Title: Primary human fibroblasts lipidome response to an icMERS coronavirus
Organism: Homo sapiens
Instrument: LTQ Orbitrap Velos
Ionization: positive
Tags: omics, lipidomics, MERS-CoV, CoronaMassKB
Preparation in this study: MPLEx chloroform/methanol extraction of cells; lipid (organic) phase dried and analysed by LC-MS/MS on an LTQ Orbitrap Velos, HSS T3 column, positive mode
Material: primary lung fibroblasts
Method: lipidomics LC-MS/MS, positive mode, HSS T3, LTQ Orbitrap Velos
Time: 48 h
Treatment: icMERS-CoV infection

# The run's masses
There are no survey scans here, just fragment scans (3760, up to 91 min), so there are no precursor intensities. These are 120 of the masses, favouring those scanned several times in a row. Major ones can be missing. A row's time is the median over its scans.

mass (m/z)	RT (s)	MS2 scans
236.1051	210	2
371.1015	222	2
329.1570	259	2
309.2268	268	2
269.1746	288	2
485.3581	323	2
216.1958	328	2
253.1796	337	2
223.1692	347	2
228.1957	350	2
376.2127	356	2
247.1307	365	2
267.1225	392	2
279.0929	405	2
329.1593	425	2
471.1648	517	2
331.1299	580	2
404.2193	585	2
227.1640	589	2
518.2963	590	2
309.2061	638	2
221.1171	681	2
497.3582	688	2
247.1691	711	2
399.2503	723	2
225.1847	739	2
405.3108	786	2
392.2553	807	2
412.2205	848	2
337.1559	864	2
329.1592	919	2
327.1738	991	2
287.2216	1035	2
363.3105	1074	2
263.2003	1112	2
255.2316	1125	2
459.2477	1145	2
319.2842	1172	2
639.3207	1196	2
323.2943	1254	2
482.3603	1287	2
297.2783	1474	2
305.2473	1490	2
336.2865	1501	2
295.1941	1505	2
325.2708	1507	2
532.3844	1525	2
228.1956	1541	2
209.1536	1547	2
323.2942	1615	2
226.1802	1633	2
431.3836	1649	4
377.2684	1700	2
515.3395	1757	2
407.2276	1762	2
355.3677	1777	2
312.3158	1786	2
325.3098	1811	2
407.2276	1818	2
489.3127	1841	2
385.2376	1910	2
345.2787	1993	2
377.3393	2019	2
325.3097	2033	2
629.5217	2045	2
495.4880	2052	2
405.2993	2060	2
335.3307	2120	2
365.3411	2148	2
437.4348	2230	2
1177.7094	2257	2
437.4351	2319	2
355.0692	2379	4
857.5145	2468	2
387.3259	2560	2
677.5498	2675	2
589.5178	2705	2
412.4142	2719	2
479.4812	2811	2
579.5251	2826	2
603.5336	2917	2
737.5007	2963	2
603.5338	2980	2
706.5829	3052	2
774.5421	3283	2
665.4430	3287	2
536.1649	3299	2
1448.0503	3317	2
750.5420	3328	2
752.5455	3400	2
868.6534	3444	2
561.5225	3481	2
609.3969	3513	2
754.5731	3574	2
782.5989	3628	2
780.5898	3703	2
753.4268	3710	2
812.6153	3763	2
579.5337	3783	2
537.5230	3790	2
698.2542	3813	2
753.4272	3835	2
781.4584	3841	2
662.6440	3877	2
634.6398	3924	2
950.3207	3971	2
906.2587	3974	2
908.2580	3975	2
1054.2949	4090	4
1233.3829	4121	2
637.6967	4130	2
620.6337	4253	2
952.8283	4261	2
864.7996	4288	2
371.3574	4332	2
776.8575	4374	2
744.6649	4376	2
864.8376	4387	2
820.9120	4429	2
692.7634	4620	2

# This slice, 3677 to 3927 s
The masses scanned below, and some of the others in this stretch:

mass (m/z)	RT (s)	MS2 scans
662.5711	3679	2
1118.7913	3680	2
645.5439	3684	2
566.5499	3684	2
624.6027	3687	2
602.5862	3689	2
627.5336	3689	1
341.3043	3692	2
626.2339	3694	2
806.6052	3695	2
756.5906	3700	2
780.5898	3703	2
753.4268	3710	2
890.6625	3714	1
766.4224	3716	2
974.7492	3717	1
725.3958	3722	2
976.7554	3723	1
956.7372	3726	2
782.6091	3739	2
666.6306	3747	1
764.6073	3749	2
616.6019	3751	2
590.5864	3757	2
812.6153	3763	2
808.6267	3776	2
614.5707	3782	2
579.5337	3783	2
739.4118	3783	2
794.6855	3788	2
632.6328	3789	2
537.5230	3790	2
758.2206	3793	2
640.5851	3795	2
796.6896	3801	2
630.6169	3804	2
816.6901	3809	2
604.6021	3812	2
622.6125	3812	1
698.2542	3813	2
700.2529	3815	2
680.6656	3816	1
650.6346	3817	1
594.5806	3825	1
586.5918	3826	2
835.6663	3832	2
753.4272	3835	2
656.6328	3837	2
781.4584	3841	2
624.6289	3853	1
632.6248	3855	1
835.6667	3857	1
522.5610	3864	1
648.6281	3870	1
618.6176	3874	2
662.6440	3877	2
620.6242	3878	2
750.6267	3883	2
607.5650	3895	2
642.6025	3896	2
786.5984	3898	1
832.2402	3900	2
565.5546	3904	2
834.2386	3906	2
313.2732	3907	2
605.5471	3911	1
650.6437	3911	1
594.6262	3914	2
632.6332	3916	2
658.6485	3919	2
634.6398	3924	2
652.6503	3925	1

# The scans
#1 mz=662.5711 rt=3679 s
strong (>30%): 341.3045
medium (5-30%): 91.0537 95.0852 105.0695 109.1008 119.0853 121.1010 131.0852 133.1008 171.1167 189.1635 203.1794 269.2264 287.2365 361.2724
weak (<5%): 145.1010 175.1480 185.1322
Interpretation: C41H72O5, seen as [M+NH4]+: DG 18:0_20:4. (diacylglycerol).
Assigned peaks:
m/z 91.0537 C7H7+
m/z 95.0852 C7H11+
m/z 105.0695 C8H9+
m/z 109.1008 C8H13+
m/z 119.0853 C9H11+
m/z 121.1010 C9H13+
m/z 131.0852 C10H11+
m/z 133.1008 C10H13+
m/z 145.1010 C11H13+
m/z 171.1167 C13H15+
m/z 175.1480 C13H19+
m/z 185.1322 C14H17+
m/z 189.1635 C14H21+
m/z 203.1794 C15H23+
m/z 269.2264 C20H29+
m/z 287.2365 C20H31O+
m/z 341.3045 C21H41O3+
m/z 361.2724 C23H37O3+

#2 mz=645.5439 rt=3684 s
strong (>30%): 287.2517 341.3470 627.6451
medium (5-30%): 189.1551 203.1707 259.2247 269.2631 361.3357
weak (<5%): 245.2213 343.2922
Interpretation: Comes out with scan 1, and together they fit one molecule, C41H72O5, as [M+NH4]+ there and [M+H]+ here. The ion is then C41H73O5+.

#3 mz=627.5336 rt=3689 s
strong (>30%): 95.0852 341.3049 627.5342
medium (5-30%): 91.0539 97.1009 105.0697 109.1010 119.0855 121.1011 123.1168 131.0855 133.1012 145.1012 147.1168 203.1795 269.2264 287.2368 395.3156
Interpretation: Best ion formula, uncertain: C41H71O4+. (p = 0.87). Likely class: Glycerolipids.
Assigned peaks:
m/z 91.0539 C7H7+
m/z 95.0852 C7H11+
m/z 97.1009 C7H13+
m/z 105.0697 C8H9+
m/z 109.1010 C8H13+
m/z 119.0855 C9H11+
m/z 121.1011 C9H13+
m/z 123.1168 C9H15+
m/z 131.0855 C10H11+
m/z 133.1012 C10H13+
m/z 145.1012 C11H13+
m/z 147.1168 C11H15+
m/z 203.1795 C15H23+
m/z 269.2264 C20H29+
m/z 287.2368 C20H31O+
m/z 341.3049 C21H41O3+
m/z 395.3156 C24H43O4+
m/z 627.5342 C41H71O4+ (precursor)

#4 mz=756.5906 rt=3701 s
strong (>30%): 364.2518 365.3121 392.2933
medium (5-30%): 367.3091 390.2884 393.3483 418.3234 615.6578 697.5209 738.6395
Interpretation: Best ion formula, uncertain: C43H83NO7P+. (p = 0.70).
Assigned peaks:
m/z 393.3483 C22H50O3P+

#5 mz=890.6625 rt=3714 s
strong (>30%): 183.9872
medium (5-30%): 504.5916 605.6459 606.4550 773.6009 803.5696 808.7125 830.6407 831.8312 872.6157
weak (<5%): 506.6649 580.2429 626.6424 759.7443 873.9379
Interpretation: Best ion formula, uncertain: C52H93NO8P+.

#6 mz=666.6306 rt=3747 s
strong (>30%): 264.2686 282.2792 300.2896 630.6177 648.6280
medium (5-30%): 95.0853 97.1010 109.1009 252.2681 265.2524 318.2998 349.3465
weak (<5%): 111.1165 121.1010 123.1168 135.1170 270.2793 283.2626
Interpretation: By mass alone: 109.1009 C8H13+, 97.1010 C7H13+, 95.0853 C7H11+.

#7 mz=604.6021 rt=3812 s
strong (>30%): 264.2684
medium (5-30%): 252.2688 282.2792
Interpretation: The fragments point to ceramide: Cer 18:1;O2/22:0, C40H79NO3, [M+H-H2O]+. Double-bond positions are not determined.
Assigned peaks:
m/z 252.2688 C17H34N+
m/z 264.2684 C18H34N+
m/z 282.2792 C18H36NO+

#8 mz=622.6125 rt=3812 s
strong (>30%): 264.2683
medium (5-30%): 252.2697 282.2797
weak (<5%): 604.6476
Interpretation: [M+H]+ of Cer 18:1;O2/22:0, C40H79NO3 (rule-based lipid annotation).
Assigned peaks:
m/z 264.2683 C18H34N+
m/z 282.2797 C18H36NO+

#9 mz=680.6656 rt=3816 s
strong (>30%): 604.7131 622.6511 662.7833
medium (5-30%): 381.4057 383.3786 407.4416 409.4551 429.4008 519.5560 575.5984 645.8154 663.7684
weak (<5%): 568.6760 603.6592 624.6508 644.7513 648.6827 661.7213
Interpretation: Likely inorganic or metal-containing ion. (p = 0.65)

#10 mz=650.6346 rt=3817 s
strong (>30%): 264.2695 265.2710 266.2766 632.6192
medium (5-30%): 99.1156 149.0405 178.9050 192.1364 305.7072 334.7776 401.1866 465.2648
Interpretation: Best ion formula, uncertain: C42H82NO3+. The selected precursor is its M+2 isotope peak.

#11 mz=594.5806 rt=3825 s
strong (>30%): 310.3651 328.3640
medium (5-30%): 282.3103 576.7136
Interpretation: Ion formula C38H76NO3+; adduct and structure open. A better scan would help confirm this. Much of the strong signal is not assigned to this ion.

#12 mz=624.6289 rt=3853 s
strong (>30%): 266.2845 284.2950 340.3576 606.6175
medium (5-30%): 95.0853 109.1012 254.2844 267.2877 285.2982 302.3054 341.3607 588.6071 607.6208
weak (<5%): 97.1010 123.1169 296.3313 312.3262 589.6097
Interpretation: C40H81NO3, seen as [M+H]+: Cer 40:0;O2. Class: ceramide.
Assigned peaks:
m/z 95.0853 C7H11+
m/z 97.1010 C7H13+
m/z 109.1012 C8H13+
m/z 123.1169 C9H15+
m/z 254.2844 C17H36N+
m/z 266.2845 C18H36N+
m/z 284.2950 C18H38NO+
m/z 302.3054 C18H40NO2+
m/z 340.3576 C22H46NO+
m/z 588.6071 C40H78NO+ (2 H2O lost)
m/z 606.6175 C40H80NO2+ (H2O lost)

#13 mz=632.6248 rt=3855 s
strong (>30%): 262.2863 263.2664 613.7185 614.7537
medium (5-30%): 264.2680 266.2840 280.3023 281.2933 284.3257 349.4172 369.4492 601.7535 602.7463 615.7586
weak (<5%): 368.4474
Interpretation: Best ion formula, uncertain: C42H80NO2+. The selected precursor is its M+2 isotope peak.

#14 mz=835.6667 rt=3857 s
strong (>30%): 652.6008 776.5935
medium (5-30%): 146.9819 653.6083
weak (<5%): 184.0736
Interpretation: Likely formula C47H93N2O6P ([M+Na]+, ion C47H93N2NaO6P+). (p = 0.96). Likely class: Sphingolipids.
Assigned peaks:
m/z 146.9819 C2H5NaO4P+
m/z 776.5935 C44H84NNaO6P+ (C3H9N lost)

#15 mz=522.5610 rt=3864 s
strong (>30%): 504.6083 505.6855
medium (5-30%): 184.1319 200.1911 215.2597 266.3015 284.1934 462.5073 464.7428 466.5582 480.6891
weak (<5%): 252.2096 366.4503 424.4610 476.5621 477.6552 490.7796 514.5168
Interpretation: Likely inorganic or metal-containing ion. (p = 0.65)

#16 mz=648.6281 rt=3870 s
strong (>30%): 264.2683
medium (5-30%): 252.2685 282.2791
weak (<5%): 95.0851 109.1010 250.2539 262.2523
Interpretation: Fragments are those of a ceramide. Mass fits Cer 18:1;O2/24:1, C42H81NO3, as [M+H]+.
Assigned peaks:
m/z 95.0851 C7H11+
m/z 109.1010 C8H13+
m/z 252.2685 C17H34N+
m/z 264.2683 C18H34N+
m/z 282.2791 C18H36NO+

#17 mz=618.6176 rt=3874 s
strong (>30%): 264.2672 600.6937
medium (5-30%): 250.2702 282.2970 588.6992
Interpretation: ceramide; Cer 18:1;O2/23:0; C41H81NO3; [M+H-H2O]+.
Assigned peaks:
m/z 264.2672 C18H34N+

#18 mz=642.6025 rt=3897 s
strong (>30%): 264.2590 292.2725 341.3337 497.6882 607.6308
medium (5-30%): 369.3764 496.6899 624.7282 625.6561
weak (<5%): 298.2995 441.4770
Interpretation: Best ion formula, uncertain: C39H80NO5+. Much of the strong signal is not assigned to this ion.

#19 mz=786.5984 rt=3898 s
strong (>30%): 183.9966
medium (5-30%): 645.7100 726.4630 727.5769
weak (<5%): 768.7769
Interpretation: Best ion formula, uncertain: C44H85NO8P+. A better scan would help confirm this. Much of the strong signal is not assigned to this ion.

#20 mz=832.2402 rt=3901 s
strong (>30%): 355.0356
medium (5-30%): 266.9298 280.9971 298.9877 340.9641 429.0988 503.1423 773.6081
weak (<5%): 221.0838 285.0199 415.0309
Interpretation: Likely siloxane background ion. A better scan would help confirm this. (p = 0.93)

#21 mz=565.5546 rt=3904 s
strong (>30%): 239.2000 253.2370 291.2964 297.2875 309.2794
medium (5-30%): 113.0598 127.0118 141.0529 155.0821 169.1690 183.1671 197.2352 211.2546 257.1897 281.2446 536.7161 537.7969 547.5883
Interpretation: By mass alone: 169.1690 C10H21N2+, 113.0598 C6H9O2+.

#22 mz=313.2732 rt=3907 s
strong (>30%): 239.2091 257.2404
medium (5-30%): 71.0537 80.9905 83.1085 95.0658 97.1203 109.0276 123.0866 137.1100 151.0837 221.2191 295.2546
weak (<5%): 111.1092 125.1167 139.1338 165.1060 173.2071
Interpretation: Ion formula C19H37O3+; adduct and structure open. A better scan would help confirm this. Much of the strong signal is not assigned to this ion.

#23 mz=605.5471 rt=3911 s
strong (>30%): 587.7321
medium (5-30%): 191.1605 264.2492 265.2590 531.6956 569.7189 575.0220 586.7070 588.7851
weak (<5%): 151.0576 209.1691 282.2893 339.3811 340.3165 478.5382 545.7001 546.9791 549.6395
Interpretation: Best ion formula, uncertain: C37H74NaO4+. This ion alone may not settle the call.

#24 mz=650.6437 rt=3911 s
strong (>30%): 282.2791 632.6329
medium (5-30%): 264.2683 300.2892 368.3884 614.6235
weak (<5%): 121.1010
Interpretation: A weak lead: Cer 42:1;O2, C42H83NO3, [M+H]+. (p = 0.57).
Assigned peaks:
m/z 264.2683 C18H34N+
m/z 282.2791 C18H36NO+
m/z 300.2892 C18H38NO2+
m/z 368.3884 C24H50NO+
m/z 614.6235 C42H80NO+ (2 H2O lost)
m/z 632.6329 C42H82NO2+ (H2O lost)

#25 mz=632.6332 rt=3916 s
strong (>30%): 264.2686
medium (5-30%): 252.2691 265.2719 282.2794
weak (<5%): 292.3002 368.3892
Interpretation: Elutes with scan 24, and the two masses fit one molecule, C42H83NO3, as [M+H]+ there and [M+H-H2O]+ here. Level 3: Cer 18:1;O2/24:0 | C42H83NO3 | [M+H-H2O]+. Double-bond positions are not determined.
Assigned peaks:
m/z 252.2691 C17H34N+
m/z 264.2686 C18H34N+
m/z 282.2794 C18H36NO+
m/z 292.3002 C20H38N+

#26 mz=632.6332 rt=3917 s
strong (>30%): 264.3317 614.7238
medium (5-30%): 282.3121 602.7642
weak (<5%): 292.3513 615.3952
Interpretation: Elutes with scan 24, and together they fit one molecule, C42H83NO3, as [M+H]+ there and [M+H-H2O]+ here. So this ion is probably C42H82NO2+.

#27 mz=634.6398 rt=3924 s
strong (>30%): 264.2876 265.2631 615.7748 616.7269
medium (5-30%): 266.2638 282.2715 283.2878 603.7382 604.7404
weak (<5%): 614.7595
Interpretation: Best ion formula, uncertain: C42H82NO2+. The selected precursor is its M+2 isotope peak.

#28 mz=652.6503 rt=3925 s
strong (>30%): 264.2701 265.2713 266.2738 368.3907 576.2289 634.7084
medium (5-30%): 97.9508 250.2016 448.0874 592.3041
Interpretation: Best ion formula, uncertain: C42H84NO3+. The selected precursor is its M+2 isotope peak.

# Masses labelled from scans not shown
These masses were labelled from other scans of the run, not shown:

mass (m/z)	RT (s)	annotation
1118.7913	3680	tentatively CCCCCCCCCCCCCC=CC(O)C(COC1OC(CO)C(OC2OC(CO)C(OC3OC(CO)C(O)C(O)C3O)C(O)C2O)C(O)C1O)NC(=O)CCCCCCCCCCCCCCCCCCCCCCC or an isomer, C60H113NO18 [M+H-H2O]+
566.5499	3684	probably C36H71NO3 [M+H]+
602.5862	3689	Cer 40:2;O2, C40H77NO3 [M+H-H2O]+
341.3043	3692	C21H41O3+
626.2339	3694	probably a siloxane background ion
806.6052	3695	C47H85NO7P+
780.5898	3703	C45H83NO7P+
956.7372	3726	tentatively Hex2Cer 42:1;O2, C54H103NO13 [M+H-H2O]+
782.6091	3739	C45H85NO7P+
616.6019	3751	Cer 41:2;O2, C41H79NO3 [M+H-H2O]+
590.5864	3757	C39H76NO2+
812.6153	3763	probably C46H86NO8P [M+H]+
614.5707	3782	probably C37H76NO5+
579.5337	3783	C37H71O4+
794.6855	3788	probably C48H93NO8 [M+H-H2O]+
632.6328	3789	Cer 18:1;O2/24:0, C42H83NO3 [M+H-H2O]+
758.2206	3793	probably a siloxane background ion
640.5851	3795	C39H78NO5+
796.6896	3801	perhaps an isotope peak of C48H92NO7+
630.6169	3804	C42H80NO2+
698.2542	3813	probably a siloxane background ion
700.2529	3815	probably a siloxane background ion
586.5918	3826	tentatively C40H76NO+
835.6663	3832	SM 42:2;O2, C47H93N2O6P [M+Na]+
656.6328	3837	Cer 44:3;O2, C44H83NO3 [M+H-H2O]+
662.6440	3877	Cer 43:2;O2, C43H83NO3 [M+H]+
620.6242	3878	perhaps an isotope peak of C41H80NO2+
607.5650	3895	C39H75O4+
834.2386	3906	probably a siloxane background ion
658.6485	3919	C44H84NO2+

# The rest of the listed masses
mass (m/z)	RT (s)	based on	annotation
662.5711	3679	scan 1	putatively DG 18:0_20:4, C41H72O5 [M+NH4]+
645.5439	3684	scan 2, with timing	probably [M+H]+ of the molecule that gives 662.5711 (putatively DG 18:0_20:4)
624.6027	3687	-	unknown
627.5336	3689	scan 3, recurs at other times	tentatively C41H71O4+ (perhaps background, or a peak's tail)
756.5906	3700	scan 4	tentatively C43H83NO7P+
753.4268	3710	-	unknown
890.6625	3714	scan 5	tentatively C52H93NO8P+
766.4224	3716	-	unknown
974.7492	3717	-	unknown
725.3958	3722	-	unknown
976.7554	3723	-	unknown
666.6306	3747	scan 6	unknown
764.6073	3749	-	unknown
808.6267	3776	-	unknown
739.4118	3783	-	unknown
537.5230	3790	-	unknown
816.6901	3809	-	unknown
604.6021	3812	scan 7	Cer 18:1;O2/22:0, C40H79NO3 [M+H-H2O]+
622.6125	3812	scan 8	Cer 18:1;O2/22:0, C40H79NO3 [M+H]+
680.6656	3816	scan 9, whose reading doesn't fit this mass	unknown
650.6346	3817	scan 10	perhaps an isotope peak of C42H82NO3+
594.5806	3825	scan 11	probably C38H76NO3+ (the spectrum may be mixed)
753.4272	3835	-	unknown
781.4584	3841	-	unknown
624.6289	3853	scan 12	putatively Cer 40:0;O2, C40H81NO3 [M+H]+
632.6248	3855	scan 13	perhaps an isotope peak of C42H80NO2+
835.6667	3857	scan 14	probably C47H93N2O6P [M+Na]+
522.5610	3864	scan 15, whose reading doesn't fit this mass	unknown
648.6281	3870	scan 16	Cer 18:1;O2/24:1, C42H81NO3 [M+H]+
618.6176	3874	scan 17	Cer 18:1;O2/23:0, C41H81NO3 [M+H-H2O]+
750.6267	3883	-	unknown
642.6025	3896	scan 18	tentatively C39H80NO5+ (the spectrum may be mixed)
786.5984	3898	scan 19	tentatively C44H85NO8P+ (the spectrum may be mixed)
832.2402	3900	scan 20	probably a siloxane background ion
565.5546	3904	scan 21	unknown
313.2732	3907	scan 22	probably C19H37O3+ (the spectrum may be mixed)
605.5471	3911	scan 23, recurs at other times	tentatively C37H74NaO4+ (perhaps background, or a peak's tail)
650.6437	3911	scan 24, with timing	probably [M+H]+ of the molecule that gives 632.6332 (Cer 18:1;O2/24:0)
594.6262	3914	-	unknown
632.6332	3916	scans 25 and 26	Cer 18:1;O2/24:0, C42H83NO3 [M+H-H2O]+
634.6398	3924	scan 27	perhaps an isotope peak of C42H82NO2+
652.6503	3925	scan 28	perhaps an isotope peak of C42H84NO3+

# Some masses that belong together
- At 3679 s, 2 masses probably come from one molecule, putatively DG 18:0_20:4 (C41H72O5): 662.5711 [M+NH4]+ and 645.5439 [M+H]+.
- At 3916 s, 2 masses probably come from one molecule, Cer 18:1;O2/24:0 (C42H83NO3): 632.6332 [M+H-H2O]+ and 650.6437 [M+H]+.